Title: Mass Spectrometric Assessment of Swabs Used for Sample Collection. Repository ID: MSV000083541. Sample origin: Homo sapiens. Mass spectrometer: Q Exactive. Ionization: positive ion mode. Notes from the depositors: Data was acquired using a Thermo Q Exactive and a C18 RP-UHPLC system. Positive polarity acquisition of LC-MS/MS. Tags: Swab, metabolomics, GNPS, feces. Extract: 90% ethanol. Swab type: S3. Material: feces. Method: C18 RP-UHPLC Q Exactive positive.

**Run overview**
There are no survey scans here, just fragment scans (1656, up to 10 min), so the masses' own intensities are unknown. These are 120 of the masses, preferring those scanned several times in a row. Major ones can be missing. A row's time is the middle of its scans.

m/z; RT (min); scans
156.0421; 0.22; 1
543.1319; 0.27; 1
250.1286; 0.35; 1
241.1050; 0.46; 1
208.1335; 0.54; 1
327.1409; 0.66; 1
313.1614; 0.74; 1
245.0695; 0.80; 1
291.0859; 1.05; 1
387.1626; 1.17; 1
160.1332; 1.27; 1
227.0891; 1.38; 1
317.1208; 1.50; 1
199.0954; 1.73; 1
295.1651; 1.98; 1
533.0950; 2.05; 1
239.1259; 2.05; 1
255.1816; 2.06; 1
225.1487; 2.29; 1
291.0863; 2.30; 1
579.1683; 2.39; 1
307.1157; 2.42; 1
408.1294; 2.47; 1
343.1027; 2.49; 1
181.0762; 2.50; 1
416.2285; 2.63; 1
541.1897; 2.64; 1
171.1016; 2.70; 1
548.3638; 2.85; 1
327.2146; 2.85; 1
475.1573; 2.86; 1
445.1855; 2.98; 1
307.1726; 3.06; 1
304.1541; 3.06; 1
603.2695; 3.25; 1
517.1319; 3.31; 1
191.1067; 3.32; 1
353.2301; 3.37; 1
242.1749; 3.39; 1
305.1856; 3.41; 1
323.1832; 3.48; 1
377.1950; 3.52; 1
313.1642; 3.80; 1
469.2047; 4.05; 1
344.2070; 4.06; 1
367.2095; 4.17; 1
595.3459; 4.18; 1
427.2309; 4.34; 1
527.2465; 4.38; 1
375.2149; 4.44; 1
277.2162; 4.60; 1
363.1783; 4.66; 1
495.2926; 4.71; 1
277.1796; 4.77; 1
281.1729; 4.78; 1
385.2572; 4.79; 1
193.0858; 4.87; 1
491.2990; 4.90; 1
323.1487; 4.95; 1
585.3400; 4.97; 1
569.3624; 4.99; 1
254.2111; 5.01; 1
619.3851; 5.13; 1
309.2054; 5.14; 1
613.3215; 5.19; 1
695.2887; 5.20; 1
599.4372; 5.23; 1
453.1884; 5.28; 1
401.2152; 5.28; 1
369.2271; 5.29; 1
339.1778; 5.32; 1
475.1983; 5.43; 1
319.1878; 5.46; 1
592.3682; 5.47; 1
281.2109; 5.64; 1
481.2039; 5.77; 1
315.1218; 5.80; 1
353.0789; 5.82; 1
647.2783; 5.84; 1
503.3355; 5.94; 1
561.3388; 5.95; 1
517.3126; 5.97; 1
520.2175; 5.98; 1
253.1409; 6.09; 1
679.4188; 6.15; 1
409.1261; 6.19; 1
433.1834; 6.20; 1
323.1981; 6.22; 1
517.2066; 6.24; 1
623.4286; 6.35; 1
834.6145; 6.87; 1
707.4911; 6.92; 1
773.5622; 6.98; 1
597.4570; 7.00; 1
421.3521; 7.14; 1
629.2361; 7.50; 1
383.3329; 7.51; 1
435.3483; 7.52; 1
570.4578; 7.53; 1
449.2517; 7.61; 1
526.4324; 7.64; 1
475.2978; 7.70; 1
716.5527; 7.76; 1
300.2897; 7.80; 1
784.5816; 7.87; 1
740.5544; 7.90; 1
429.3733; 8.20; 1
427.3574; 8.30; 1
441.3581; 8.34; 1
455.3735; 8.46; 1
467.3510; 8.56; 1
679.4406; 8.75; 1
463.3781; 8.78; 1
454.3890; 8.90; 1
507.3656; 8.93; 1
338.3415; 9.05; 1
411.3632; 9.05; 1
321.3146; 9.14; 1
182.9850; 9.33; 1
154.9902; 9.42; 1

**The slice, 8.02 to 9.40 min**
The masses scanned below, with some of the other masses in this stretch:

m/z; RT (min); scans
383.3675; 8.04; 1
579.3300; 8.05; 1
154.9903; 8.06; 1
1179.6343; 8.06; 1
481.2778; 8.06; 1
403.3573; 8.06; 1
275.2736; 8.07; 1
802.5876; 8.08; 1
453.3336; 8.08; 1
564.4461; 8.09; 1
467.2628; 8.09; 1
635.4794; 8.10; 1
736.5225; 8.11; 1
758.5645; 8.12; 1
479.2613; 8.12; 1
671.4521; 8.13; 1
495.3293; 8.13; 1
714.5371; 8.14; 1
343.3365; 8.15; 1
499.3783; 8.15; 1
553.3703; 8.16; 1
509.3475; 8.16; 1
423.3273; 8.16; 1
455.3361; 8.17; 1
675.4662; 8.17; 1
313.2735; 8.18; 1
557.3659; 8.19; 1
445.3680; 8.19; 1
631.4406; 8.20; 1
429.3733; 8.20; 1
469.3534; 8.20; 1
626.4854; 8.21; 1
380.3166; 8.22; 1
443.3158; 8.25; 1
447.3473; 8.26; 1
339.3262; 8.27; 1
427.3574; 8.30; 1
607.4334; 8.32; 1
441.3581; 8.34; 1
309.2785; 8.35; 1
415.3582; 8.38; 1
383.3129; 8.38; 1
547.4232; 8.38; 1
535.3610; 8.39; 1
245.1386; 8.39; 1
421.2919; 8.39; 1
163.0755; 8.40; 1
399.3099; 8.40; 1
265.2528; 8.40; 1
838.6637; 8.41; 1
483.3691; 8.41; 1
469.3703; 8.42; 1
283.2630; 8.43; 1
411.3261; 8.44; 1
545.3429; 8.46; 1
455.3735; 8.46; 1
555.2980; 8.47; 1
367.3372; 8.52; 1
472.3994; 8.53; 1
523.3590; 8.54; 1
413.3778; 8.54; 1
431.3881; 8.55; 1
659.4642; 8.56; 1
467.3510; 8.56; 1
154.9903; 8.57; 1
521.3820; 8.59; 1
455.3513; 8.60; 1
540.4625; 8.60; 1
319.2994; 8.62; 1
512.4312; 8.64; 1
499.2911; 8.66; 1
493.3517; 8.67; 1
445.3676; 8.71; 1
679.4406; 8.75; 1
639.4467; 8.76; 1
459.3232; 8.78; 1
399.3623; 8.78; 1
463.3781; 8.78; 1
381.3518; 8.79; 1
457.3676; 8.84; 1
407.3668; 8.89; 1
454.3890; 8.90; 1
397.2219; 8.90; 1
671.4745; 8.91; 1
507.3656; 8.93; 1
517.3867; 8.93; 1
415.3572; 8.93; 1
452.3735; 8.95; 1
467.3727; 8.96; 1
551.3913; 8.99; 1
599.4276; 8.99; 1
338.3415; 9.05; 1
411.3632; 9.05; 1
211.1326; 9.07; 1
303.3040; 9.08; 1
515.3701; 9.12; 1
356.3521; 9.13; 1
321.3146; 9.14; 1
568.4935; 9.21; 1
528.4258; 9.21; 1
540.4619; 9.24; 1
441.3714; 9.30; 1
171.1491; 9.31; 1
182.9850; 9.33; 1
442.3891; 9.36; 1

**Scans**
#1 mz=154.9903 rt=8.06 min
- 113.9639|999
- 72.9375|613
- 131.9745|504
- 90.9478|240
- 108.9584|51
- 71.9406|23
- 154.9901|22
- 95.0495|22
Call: Reads as inorganic or metal-containing ion.

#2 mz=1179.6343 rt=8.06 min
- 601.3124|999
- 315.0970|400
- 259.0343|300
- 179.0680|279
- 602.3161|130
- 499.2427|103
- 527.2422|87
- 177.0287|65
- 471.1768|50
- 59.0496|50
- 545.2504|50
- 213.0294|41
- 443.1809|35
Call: The ion is C56H102NaO20P2+. This ion alone may not settle the call. Much of the strong signal is not assigned to this ion.

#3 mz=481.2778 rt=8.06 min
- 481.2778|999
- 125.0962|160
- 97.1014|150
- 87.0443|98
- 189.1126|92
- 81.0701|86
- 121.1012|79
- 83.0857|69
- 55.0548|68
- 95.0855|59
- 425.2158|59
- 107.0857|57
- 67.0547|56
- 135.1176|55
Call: Ion C24H42NaO8+, likely [M+Na]+ of C24H42O8; structure open. Class: Carboxylic acids and derivatives. This ion alone may not settle the call.
Assigned peaks: 55.0548: C4H7+ | 67.0547: C5H7+ | 81.0701: C6H9+ | 83.0857: C6H11+ | 87.0443: C4H7O2+ | 95.0855: C7H11+ | 97.1014: C7H13+ | 107.0857: C8H11+ | 125.0962: C8H13O+ | 135.1176: C10H15+ | 189.1126: C9H17O4+ | 425.2158: C20H34NaO8+ | 481.2778: precursor

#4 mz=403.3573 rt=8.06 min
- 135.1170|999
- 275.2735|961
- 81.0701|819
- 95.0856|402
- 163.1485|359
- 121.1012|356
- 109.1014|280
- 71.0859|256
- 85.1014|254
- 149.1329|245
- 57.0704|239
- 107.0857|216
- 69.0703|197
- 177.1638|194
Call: The ion is C27H47O2+.
Assigned peaks: 57.0704: C4H9+ | 69.0703: C5H9+ | 71.0859: C5H11+ | 81.0701: C6H9+ | 85.1014: C6H13+ | 95.0856: C7H11+ | 107.0857: C8H11+ | 109.1014: C8H13+ | 135.1170: C10H15+ | 149.1329: C11H17+ | 163.1485: C12H19+ | 177.1638: C13H21+ | 275.2735: C20H35+

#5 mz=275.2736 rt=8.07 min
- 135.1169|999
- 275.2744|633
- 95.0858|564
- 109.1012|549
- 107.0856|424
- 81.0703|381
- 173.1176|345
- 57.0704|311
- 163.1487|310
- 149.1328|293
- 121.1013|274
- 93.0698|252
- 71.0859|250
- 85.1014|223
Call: The ion is C20H35+.
Assigned peaks: 57.0704: C4H9+ | 71.0859: C5H11+ | 81.0703: C6H9+ | 85.1014: C6H13+ | 93.0698: C7H9+ | 95.0858: C7H11+ | 107.0856: C8H11+ | 109.1012: C8H13+ | 135.1169: C10H15+ | 149.1328: C11H17+ | 163.1487: C12H19+ | 275.2744: precursor

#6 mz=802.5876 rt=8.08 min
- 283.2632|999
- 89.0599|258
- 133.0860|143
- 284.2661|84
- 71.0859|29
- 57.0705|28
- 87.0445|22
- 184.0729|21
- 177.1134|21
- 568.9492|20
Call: [M+NH4]+ of C40H80O14; probably CCCCCCCCCCCCCCCC(=O)OCCOCCOCCOCCOCCOCCOCCOCCOCCOCCOCCOCCO or a near isomer.
Assigned peaks: 89.0599: C4H9O2+ | 133.0860: C6H13O3+ | 283.2632: C18H35O2+

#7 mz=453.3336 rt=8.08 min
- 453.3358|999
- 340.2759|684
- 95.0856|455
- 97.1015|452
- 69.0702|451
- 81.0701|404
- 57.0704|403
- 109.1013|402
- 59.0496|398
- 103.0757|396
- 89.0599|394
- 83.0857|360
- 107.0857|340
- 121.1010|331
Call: The ion is C30H45O3+. A better scan would help confirm this.
Assigned peaks: 57.0704: C4H9+ | 59.0496: C3H7O+ | 69.0702: C5H9+ | 81.0701: C6H9+ | 83.0857: C6H11+ | 95.0856: C7H11+ | 97.1015: C7H13+ | 103.0757: C5H11O2+ | 107.0857: C8H11+ | 109.1013: C8H13+ | 340.2759: C24H36O+• | 453.3358: precursor

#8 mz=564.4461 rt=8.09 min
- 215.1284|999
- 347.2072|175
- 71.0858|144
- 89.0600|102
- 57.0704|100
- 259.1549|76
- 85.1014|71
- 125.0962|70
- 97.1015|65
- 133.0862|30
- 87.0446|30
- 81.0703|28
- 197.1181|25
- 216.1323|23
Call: Ion C30H62NO8+, likely [M+NH4]+ of C30H58O8; structure open.
Assigned peaks: 57.0704: C4H9+ | 71.0858: C5H11+ | 85.1014: C6H13+ | 97.1015: C7H13+ | 125.0962: C8H13O+ | 215.1284: C11H19O4+ | 259.1549: C13H23O5+

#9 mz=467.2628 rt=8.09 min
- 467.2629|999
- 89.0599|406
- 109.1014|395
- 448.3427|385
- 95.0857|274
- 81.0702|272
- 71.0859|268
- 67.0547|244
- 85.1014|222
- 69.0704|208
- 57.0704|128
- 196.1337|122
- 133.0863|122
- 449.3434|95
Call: By mass alone: 133.0863 C6H13O3+, 109.1014 C8H13+, 95.0857 C7H11+, 89.0599 C4H9O2+, 85.1014 C6H13+, 81.0702 C6H9+, 71.0859 C5H11+, 69.0704 C5H9+, 67.0547 C5H7+, 57.0704 C4H9+.

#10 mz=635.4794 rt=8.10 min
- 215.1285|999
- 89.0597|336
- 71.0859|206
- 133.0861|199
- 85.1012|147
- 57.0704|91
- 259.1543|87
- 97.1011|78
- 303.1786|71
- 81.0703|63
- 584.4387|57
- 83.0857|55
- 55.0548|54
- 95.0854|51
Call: By mass alone: 133.0861 C6H13O3+, 97.1011 C7H13+, 95.0854 C7H11+, 89.0597 C4H9O2+, 85.1012 C6H13+, 83.0857 C6H11+, 81.0703 C6H9+, 71.0859 C5H11+, 57.0704 C4H9+, 55.0548 C4H7+.

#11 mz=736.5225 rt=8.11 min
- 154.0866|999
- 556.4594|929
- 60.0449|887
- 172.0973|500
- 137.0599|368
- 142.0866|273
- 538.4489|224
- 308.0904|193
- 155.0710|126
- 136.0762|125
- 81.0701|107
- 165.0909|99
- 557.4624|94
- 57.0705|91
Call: Tentative composition C38H74NO12+.
Assigned peaks: 57.0705: C4H9+ | 60.0449: C2H6NO+ | 81.0701: C6H9+ | 136.0762: C8H10NO+ | 137.0599: C8H9O2+ | 142.0866: C7H12NO2+ | 154.0866: C8H12NO2+ | 155.0710: C8H11O3+ | 165.0909: C10H13O2+ | 172.0973: C8H14NO3+ | 308.0904: C15H16O7+• | 538.4489: C32H60NO5+ | 556.4594: C32H62NO6+

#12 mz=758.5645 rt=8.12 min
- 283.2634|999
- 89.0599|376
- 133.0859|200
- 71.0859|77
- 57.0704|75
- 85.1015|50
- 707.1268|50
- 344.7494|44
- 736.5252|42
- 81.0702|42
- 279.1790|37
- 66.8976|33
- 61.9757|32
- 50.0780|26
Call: Tentatively CCCCCCCCCCCCCCCC(=O)OCCOCCOCCOCCOCCOCCOCCOCCOCCOCCOCCO or a related isomer (C38H76O13, [M+NH4]+).
Assigned peaks: 57.0704: C4H9+ | 71.0859: C5H11+ | 81.0702: C6H9+ | 85.1015: C6H13+ | 89.0599: C4H9O2+ | 133.0859: C6H13O3+ | 283.2634: C18H35O2+

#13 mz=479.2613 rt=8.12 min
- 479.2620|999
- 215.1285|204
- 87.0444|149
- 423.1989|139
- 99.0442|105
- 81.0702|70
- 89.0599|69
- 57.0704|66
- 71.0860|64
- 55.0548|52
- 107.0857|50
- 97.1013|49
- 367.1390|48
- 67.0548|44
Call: Tentative composition C24H40NaO8+.
Assigned peaks: 55.0548: C4H7+ | 57.0704: C4H9+ | 67.0548: C5H7+ | 71.0860: C5H11+ | 81.0702: C6H9+ | 87.0444: C4H7O2+ | 89.0599: C4H9O2+ | 97.1013: C7H13+ | 99.0442: C5H7O2+ | 107.0857: C8H11+ | 215.1285: C11H19O4+ | 423.1989: C20H32NaO8+ | 479.2620: precursor

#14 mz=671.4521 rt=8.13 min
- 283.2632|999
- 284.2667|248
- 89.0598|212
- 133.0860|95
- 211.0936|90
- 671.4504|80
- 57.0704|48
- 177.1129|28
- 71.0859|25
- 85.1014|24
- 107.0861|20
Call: Formula candidates: C32H69N2O8P2+, score 0.19. By mass alone: 133.0860 C6H13O3+, 89.0598 C4H9O2+.

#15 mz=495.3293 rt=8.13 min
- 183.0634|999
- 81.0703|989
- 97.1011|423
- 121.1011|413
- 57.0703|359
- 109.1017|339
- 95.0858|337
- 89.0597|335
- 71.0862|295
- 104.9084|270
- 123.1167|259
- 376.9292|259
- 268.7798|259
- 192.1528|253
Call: By mass alone: 123.1167 C9H15+, 109.1017 C8H13+, 97.1011 C7H13+, 95.0858 C7H11+, 89.0597 C4H9O2+, 81.0703 C6H9+, 71.0862 C5H11+, 57.0703 C4H9+.

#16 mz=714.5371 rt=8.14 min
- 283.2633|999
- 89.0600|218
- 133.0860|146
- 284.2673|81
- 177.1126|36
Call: [M+NH4]+ of C36H72O12; probably CCCCCCCCCCCCCCCC(=O)OCCOCCOCCOCCOCCOCCOCCOCCOCCOCCO or a near isomer. Class: Fatty Acyls.
Assigned peaks: 89.0600: C4H9O2+ | 133.0860: C6H13O3+ | 283.2633: C18H35O2+

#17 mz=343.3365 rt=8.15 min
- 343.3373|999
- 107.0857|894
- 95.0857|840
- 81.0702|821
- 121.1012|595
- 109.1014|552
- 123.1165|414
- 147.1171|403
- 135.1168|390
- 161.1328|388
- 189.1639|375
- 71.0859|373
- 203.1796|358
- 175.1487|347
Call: Tentative composition C25H43+.
Assigned peaks: 71.0859: C5H11+ | 81.0702: C6H9+ | 95.0857: C7H11+ | 107.0857: C8H11+ | 109.1014: C8H13+ | 123.1165: C9H15+ | 135.1168: C10H15+ | 147.1171: C11H15+ | 161.1328: C12H17+ | 175.1487: C13H19+ | 189.1639: C14H21+ | 203.1796: C15H23+ | 343.3373: precursor

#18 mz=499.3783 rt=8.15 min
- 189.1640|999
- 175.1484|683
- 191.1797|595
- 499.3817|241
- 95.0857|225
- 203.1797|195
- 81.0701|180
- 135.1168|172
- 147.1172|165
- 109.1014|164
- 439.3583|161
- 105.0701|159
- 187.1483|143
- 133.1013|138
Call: The ion is C32H51O4+. Class: Prenol lipids.
Assigned peaks: 81.0701: C6H9+ | 95.0857: C7H11+ | 105.0701: C8H9+ | 109.1014: C8H13+ | 133.1013: C10H13+ | 135.1168: C10H15+ | 147.1172: C11H15+ | 175.1484: C13H19+ | 187.1483: C14H19+ | 189.1640: C14H21+ | 191.1797: C14H23+ | 203.1797: C15H23+ | 439.3583: C30H47O2+ | 499.3817: precursor

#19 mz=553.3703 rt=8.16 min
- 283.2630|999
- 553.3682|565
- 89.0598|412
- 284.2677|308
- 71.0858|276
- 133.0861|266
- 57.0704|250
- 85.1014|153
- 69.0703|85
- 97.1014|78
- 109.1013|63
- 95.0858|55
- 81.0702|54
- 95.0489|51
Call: By mass alone: 133.0861 C6H13O3+, 109.1013 C8H13+, 97.1014 C7H13+, 95.0858 C7H11+, 89.0598 C4H9O2+, 85.1014 C6H13+, 81.0702 C6H9+, 71.0858 C5H11+, 69.0703 C5H9+, 57.0704 C4H9+.

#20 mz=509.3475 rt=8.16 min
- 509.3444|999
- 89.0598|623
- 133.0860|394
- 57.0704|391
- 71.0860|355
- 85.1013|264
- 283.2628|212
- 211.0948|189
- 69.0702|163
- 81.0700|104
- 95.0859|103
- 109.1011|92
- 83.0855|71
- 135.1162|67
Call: Ion C27H50NaO7+, likely [M+Na]+ of C27H50O7; structure open.
Assigned peaks: 57.0704: C4H9+ | 69.0702: C5H9+ | 71.0860: C5H11+ | 81.0700: C6H9+ | 83.0855: C6H11+ | 85.1013: C6H13+ | 95.0859: C7H11+ | 109.1011: C8H13+ | 135.1162: C10H15+ | 211.0948: C9H16NaO4+ | 283.2628: C18H35O2+ | 509.3444: precursor

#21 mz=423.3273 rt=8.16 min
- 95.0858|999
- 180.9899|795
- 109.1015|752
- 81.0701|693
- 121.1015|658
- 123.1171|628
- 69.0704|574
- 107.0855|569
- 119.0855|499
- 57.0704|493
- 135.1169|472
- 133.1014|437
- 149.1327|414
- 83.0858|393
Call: By mass alone: 149.1327 C11H17+, 135.1169 C10H15+, 133.1014 C10H13+, 123.1171 C9H15+, 119.0855 C9H11+, 109.1015 C8H13+, 107.0855 C8H11+, 95.0858 C7H11+, 83.0858 C6H11+, 81.0701 C6H9+, 69.0704 C5H9+, 57.0704 C4H9+.

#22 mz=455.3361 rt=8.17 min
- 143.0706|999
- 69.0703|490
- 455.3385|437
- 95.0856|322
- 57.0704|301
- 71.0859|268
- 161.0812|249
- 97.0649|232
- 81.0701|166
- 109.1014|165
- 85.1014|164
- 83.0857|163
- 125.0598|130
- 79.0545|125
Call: Formula candidates: C26H47O6+, score 0.89. Top candidate: [M+H]+ of C26H46O6. Assuming C26H47O6+: assigned product ions: 161.0812 C7H13O4+, 143.0706 C7H11O3+, 125.0598 C7H9O2+, 109.1014 C8H13+, 97.0649 C6H9O+, 95.0856 C7H11+, 85.1014 C6H13+, 83.0857 C6H11+, 81.0701 C6H9+, 79.0545 C6H7+, 71.0859 C5H11+, 69.0703 C5H9+, 57.0704 C4H9+.

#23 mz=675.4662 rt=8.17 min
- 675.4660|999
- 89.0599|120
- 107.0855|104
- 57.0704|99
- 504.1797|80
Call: Tentatively CCCCCCCCCCCCCCCC(=O)OCCOCCOCCOCCOCCOCCOCCOCCOCCO or a related isomer (C34H68O11, [M+Na]+). Class: Fatty Acyls. This ion alone may not settle the call.
Assigned peaks: 57.0704: C4H9+ | 89.0599: C4H9O2+ | 107.0855: C8H11+ | 675.4660: precursor

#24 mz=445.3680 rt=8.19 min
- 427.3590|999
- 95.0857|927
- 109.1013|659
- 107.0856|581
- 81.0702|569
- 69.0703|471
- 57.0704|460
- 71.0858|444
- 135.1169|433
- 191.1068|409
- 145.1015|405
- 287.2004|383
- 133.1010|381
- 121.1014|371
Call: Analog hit: cholestan-6-oxo-3,5-diol (LMST01010126) | CC(C)CCCC(C)C1CCC2C3CC(=O)C4(O)CC(O)CCC4(C)C3CCC12C | [M+H-H2O]+ | delta +44.0262 | +C2H4O. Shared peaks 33, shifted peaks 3. Ion formula C29H49O3+. The link is tentative.
Assigned peaks: 57.0704: C4H9+ | 69.0703: C5H9+ | 71.0858: C5H11+ | 81.0702: C6H9+ | 95.0857: C7H11+ | 107.0856: C8H11+ | 109.1013: C8H13+ | 133.1010: C10H13+ | 135.1169: C10H15+ | 145.1015: C11H13+ | 427.3590: C29H47O2+

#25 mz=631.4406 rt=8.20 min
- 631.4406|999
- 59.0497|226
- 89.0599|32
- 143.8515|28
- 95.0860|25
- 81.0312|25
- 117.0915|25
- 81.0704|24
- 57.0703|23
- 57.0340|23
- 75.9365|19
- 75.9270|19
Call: Tentatively CCCCCCCCCCCCCCCC(=O)OCCOCCOCCOCCOCCOCCOCCOCCO or a related isomer (C32H64O10, [M+Na]+). This ion alone may not settle the call.
Assigned peaks: 57.0340: C3H5O+ | 57.0703: C4H9+ | 59.0497: C3H7O+ | 81.0312: C3H6NaO+ | 81.0704: C6H9+ | 89.0599: C4H9O2+ | 95.0860: C7H11+ | 117.0915: C6H13O2+ | 631.4406: precursor

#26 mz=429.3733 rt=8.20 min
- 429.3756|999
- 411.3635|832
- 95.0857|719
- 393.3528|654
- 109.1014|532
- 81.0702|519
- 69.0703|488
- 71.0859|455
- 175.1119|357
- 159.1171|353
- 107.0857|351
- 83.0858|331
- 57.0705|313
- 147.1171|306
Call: Ion C29H49O2+, likely [M+H]+ of C29H48O2; structure open. Class: Steroids and steroid derivatives.
Assigned peaks: 57.0705: C4H9+ | 69.0703: C5H9+ | 71.0859: C5H11+ | 81.0702: C6H9+ | 83.0858: C6H11+ | 95.0857: C7H11+ | 107.0857: C8H11+ | 109.1014: C8H13+ | 147.1171: C11H15+ | 159.1171: C12H15+ | 175.1119: C12H15O+ | 393.3528: C29H45+ | 411.3635: C29H47O+ | 429.3756: precursor
Candidates for C29H48O2 [M+H]+, with the chance of each: Stigmastane-3,6-dione, CCC(CCC(C)C1CCC2C3CC(=O)C4CC(=O)CCC4(C)C3CCC12C)C(C)C (0.08) | CCC(CCC(C)C1CCC2C3C(=O)C=C4CC(O)CCC4(C)C3CCC12C)C(C)C (0.08) | other (0.84)

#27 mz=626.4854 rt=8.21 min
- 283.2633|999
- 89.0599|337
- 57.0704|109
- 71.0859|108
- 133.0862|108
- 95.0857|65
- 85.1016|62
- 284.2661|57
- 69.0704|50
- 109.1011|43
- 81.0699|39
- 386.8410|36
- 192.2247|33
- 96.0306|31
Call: Comes out with scan 25, and together they fit one molecule, C32H64O10, as [M+Na]+ there and [M+NH4]+ here. So this ion is probably C32H68NO10+.
Assigned peaks: 57.0704: C4H9+ | 69.0704: C5H9+ | 71.0859: C5H11+ | 85.1016: C6H13+ | 89.0599: C4H9O2+ | 95.0857: C7H11+ | 109.1011: C8H13+ | 133.0862: C6H13O3+ | 283.2633: C18H35O2+
Candidates for C32H64O10 [M+NH4]+, with the chance of each: CCCCCCCCCCCCCCCC(=O)OCCOCCOCCOCCOCCOCCOCCOCCO (0.50) | other (0.50)

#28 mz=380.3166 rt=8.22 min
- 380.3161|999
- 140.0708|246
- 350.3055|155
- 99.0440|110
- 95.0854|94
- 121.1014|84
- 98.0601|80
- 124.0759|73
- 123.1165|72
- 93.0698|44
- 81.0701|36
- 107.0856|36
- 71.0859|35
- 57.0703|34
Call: The ion is C23H42NO3+.
Assigned peaks: 57.0703: C4H9+ | 71.0859: C5H11+ | 81.0701: C6H9+ | 93.0698: C7H9+ | 95.0854: C7H11+ | 98.0601: C5H8NO+ | 99.0440: C5H7O2+ | 107.0856: C8H11+ | 123.1165: C9H15+ | 124.0759: C7H10NO+ | 140.0708: C7H10NO2+ | 350.3055: C22H40NO2+ | 380.3161: precursor

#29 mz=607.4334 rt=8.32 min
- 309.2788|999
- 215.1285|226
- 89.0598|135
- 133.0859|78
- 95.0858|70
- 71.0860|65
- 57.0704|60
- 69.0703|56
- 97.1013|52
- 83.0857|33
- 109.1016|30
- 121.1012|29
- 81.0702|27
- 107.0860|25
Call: Formula candidates: C32H64O8P+, score 0.57; C34H59N2O7+, score 0.12; C39H59O5+, score 0.09. Top candidate: [M+H]+ of C32H63O8P. Assuming C32H64O8P+: peaks explained: 309.2788 C20H37O2+, 215.1285 C11H19O4+, 97.1013 C7H13+, 95.0858 C7H11+, 71.0860 C5H11+, 69.0703 C5H9+, 57.0704 C4H9+.

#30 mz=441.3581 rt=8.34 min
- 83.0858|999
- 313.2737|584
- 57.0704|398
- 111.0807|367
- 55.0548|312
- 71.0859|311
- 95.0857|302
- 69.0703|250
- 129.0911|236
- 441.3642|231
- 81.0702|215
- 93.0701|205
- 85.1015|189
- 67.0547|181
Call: C26H49O5+ fits the precursor's mass; [M+H]+ of C26H48O5. Structure not assigned.
Assigned peaks: 55.0548: C4H7+ | 57.0704: C4H9+ | 67.0547: C5H7+ | 69.0703: C5H9+ | 71.0859: C5H11+ | 81.0702: C6H9+ | 83.0858: C6H11+ | 85.1015: C6H13+ | 93.0701: C7H9+ | 95.0857: C7H11+ | 111.0807: C7H11O+ | 129.0911: C7H13O2+ | 313.2737: C19H37O3+

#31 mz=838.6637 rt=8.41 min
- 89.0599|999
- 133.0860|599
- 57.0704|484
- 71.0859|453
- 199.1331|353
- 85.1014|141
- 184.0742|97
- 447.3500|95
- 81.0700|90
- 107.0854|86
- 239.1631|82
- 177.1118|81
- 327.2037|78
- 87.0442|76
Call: By mass alone: 133.0860 C6H13O3+, 107.0854 C8H11+, 89.0599 C4H9O2+, 87.0442 C4H7O2+, 85.1014 C6H13+, 81.0700 C6H9+, 71.0859 C5H11+, 57.0704 C4H9+.

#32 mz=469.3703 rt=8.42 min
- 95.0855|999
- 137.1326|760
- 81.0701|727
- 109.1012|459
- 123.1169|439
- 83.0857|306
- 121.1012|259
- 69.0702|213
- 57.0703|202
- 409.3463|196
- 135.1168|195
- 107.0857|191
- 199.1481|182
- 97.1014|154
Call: The ion is C31H49O3+.
Assigned peaks: 57.0703: C4H9+ | 69.0702: C5H9+ | 81.0701: C6H9+ | 83.0857: C6H11+ | 95.0855: C7H11+ | 97.1014: C7H13+ | 107.0857: C8H11+ | 109.1012: C8H13+ | 123.1169: C9H15+ | 135.1168: C10H15+ | 137.1326: C10H17+ | 199.1481: C15H19+ | 409.3463: C29H45O+

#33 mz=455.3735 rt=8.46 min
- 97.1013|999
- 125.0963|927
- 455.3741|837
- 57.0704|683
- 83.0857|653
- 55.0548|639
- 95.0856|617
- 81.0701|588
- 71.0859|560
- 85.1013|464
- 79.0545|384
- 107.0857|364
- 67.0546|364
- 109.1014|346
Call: Tentative composition C27H51O5+. Class: Glycerolipids.
Assigned peaks: 55.0548: C4H7+ | 57.0704: C4H9+ | 67.0546: C5H7+ | 71.0859: C5H11+ | 79.0545: C6H7+ | 81.0701: C6H9+ | 83.0857: C6H11+ | 85.1013: C6H13+ | 95.0856: C7H11+ | 97.1013: C7H13+ | 107.0857: C8H11+ | 109.1014: C8H13+ | 125.0963: C8H13O+ | 455.3741: precursor

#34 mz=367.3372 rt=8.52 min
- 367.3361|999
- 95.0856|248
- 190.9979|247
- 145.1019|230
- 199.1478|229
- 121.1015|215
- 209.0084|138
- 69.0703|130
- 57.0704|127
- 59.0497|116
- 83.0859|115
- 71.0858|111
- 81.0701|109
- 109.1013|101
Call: Tentative composition C27H43+.
Assigned peaks: 57.0704: C4H9+ | 69.0703: C5H9+ | 71.0858: C5H11+ | 81.0701: C6H9+ | 83.0859: C6H11+ | 95.0856: C7H11+ | 109.1013: C8H13+ | 145.1019: C11H13+ | 199.1478: C15H19+ | 367.3361: precursor

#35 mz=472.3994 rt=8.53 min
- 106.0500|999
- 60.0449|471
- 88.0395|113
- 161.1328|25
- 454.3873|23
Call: The ion is C27H54NO5+.
Assigned peaks: 60.0449: C2H6NO+ | 88.0395: C3H6NO2+ | 106.0500: C3H8NO3+

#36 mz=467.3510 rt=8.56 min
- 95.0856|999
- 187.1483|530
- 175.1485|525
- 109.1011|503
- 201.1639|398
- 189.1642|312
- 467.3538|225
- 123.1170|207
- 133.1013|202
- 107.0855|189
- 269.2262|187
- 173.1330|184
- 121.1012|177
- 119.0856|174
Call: The ion is C31H47O3+. Class: Prenol lipids.
Assigned peaks: 95.0856: C7H11+ | 107.0855: C8H11+ | 109.1011: C8H13+ | 119.0856: C9H11+ | 123.1170: C9H15+ | 133.1013: C10H13+ | 173.1330: C13H17+ | 175.1485: C13H19+ | 187.1483: C14H19+ | 189.1642: C14H21+ | 201.1639: C15H21+ | 269.2262: C20H29+ | 467.3538: precursor

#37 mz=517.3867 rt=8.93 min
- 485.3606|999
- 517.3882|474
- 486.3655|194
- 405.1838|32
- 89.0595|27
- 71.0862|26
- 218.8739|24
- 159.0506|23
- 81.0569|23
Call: Ion C30H54NaO5+, likely [M+Na]+ of C30H54O5; structure open.
Assigned peaks: 485.3606: C29H50NaO4+ | 517.3882: precursor

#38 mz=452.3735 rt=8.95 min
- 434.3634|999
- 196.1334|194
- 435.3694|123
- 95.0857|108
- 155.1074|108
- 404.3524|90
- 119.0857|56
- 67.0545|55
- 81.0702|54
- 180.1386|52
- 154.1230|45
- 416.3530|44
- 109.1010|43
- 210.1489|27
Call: The ion is C27H50NO4+.
Assigned peaks: 67.0545: C5H7+ | 81.0702: C6H9+ | 95.0857: C7H11+ | 109.1010: C8H13+ | 119.0857: C9H11+ | 154.1230: C9H16NO+ | 155.1074: C9H15O2+ | 180.1386: C11H18NO+ | 196.1334: C11H18NO2+ | 404.3524: C26H46NO2+ | 416.3530: C27H46NO2+ | 434.3634: C27H48NO3+

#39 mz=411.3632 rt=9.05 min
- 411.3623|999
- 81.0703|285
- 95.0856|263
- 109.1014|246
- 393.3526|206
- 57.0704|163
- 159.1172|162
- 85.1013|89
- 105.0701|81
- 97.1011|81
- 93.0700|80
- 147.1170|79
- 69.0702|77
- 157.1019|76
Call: Ion C29H47O+, likely [M+H]+ of C29H46O; structure open.
Assigned peaks: 57.0704: C4H9+ | 69.0702: C5H9+ | 81.0703: C6H9+ | 85.1013: C6H13+ | 93.0700: C7H9+ | 95.0856: C7H11+ | 97.1011: C7H13+ | 105.0701: C8H9+ | 109.1014: C8H13+ | 147.1170: C11H15+ | 157.1019: C12H13+ | 159.1172: C12H15+ | 393.3526: C29H45+ | 411.3623: precursor
Candidates, with the chance of each: Stigmasta-3,5-dien-7-one, CCC(CCC(C)C1CCC2C3C(=O)C=C4C=CCCC4(C)C3CCC12C)C(C)C as [M+H]+ (0.16) | CCC(CCC(C)C1CCC2C3C(=O)C=C4CC(O)CCC4(C)C3CCC12C)C(C)C as [M+H-H2O]+ (0.06) | Stigmasta-4,6-dien-3-one, CCC(CCC(C)C1CCC2C3C=CC4=CC(=O)CCC4(C)C3CCC12C)C(C)C as [M+H]+ (0.04) | other (0.74)

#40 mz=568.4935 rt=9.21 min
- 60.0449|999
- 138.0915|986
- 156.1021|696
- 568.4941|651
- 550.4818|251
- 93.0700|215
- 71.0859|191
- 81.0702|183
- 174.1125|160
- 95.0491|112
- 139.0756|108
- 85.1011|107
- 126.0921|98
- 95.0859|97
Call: Formula only (level 4): C34H65NO5, [M+H]+.
Assigned peaks: 60.0449: C2H6NO+ | 71.0859: C5H11+ | 81.0702: C6H9+ | 85.1011: C6H13+ | 93.0700: C7H9+ | 95.0491: C6H7O+ | 95.0859: C7H11+ | 126.0921: C7H12NO+ | 138.0915: C8H12NO+ | 139.0756: C8H11O2+ | 156.1021: C8H14NO2+ | 174.1125: C8H16NO3+ | 550.4818: C34H64NO4+ | 568.4941: precursor

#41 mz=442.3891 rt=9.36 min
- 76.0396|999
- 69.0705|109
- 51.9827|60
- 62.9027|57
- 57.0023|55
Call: The ion is C26H52NO4+. Class: Carboxylic acids and derivatives.
Assigned peaks: 69.0705: C5H9+ | 76.0396: C2H6NO2+

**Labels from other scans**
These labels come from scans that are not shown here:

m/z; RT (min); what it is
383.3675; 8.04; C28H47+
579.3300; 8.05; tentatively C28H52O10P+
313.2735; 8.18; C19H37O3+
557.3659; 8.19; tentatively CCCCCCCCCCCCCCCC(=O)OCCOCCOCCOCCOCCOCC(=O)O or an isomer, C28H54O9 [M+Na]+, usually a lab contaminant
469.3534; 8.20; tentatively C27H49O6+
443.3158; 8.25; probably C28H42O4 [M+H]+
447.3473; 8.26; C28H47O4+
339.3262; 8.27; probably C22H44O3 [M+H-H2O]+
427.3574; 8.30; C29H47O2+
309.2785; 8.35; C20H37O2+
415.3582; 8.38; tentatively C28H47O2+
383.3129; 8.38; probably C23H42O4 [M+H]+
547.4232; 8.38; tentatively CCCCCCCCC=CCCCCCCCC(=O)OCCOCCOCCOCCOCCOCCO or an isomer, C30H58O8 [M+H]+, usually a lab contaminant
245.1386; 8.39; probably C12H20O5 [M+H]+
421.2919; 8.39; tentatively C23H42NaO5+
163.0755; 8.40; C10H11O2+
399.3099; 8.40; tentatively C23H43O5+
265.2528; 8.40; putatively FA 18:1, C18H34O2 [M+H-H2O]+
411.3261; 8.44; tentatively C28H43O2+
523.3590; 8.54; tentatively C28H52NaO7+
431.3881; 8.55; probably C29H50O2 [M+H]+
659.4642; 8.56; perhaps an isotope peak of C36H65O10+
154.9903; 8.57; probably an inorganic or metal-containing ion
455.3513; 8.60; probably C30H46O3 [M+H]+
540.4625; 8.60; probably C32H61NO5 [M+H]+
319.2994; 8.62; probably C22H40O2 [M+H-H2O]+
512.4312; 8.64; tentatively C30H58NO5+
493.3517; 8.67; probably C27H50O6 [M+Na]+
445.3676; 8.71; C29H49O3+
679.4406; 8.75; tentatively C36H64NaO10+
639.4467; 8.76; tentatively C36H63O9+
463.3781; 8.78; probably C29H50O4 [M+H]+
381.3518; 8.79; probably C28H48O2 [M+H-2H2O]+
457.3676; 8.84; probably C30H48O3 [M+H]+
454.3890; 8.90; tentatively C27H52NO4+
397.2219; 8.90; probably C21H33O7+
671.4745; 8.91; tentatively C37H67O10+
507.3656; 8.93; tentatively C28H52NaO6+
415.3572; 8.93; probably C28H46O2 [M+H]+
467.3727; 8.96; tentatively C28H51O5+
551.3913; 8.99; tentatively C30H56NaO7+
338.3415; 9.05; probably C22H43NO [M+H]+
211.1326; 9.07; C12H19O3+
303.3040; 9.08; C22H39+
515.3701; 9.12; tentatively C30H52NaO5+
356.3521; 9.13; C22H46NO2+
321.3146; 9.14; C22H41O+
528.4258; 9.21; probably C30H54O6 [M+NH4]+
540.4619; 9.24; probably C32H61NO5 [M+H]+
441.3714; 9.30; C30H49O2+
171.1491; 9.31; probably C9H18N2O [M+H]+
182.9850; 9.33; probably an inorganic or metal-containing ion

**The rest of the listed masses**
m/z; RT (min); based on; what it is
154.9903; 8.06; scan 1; probably an inorganic or metal-containing ion
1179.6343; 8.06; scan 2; probably C56H102NaO20P2+ (the spectrum may be mixed)
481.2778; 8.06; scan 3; probably C24H42O8 [M+Na]+
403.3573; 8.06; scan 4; C27H47O2+
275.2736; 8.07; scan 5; C20H35+
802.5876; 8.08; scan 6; likely CCCCCCCCCCCCCCCC(=O)OCCOCCOCCOCCOCCOCCOCCOCCOCCOCCOCCOCCO or an isomer, C40H80O14 [M+NH4]+, usually a lab contaminant
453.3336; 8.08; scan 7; probably C30H45O3+
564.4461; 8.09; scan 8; probably C30H58O8 [M+NH4]+
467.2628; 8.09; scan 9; unknown
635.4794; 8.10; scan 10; unknown
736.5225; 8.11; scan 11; tentatively C38H74NO12+
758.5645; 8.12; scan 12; tentatively CCCCCCCCCCCCCCCC(=O)OCCOCCOCCOCCOCCOCCOCCOCCOCCOCCOCCO or an isomer, C38H76O13 [M+NH4]+, usually a lab contaminant
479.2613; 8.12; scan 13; tentatively C24H40NaO8+
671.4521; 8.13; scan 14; unknown
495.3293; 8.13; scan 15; unknown
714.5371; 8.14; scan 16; likely CCCCCCCCCCCCCCCC(=O)OCCOCCOCCOCCOCCOCCOCCOCCOCCOCCO or an isomer, C36H72O12 [M+NH4]+, usually a lab contaminant
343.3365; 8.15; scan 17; tentatively C25H43+
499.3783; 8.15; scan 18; C32H51O4+
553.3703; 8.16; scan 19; unknown
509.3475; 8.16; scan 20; probably C27H50O7 [M+Na]+
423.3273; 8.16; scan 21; unknown
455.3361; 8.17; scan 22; unknown
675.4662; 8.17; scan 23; tentatively CCCCCCCCCCCCCCCC(=O)OCCOCCOCCOCCOCCOCCOCCOCCOCCO or an isomer, C34H68O11 [M+Na]+, usually a lab contaminant
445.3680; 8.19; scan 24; C29H49O3+
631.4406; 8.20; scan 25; tentatively CCCCCCCCCCCCCCCC(=O)OCCOCCOCCOCCOCCOCCOCCOCCO or an isomer, C32H64O10 [M+Na]+, usually a lab contaminant
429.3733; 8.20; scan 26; probably C29H48O2 [M+H]+
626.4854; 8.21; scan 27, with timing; probably [M+NH4]+ of the molecule that gives 631.4406 (C32H64O10), usually a lab contaminant
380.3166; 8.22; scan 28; C23H42NO3+
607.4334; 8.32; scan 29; unknown
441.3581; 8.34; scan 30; probably C26H48O5 [M+H]+
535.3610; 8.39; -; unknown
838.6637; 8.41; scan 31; unknown
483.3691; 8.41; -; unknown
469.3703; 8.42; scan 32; C31H49O3+
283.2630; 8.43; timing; probably [M+H]+ of the molecule that gives 265.2528 (putatively FA 18:1)
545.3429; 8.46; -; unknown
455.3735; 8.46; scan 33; tentatively C27H51O5+
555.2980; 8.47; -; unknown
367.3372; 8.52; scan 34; tentatively C27H43+
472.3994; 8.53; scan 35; C27H54NO5+
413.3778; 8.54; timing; probably [M+H-H2O]+ of the molecule that gives 431.3881 (C29H50O2)
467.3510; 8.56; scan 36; C31H47O3+
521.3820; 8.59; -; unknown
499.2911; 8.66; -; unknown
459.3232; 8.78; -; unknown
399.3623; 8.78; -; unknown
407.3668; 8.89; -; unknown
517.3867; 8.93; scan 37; probably C30H54O5 [M+Na]+
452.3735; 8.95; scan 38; C27H50NO4+
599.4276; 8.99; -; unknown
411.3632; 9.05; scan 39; probably C29H46O [M+H]+
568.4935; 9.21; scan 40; probably C34H65NO5 [M+H]+
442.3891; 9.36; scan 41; C26H52NO4+

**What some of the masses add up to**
- At 8.20 min, 2 masses probably come from one molecule, tentatively CCCCCCCCCCCCCCCC(=O)OCCOCCOCCOCCOCCOCCOCCOCCO or an isomer (C32H64O10), usually a lab contaminant: 631.4406 [M+Na]+ and 626.4854 [M+NH4]+.
- At 8.40 min, 2 masses probably come from one molecule, putatively FA 18:1 (C18H34O2): 265.2528 [M+H-H2O]+ and 283.2630 [M+H]+.
- At 8.55 min, 2 masses probably come from one molecule, C29H50O2: 431.3881 [M+H]+ and 413.3778 [M+H-H2O]+.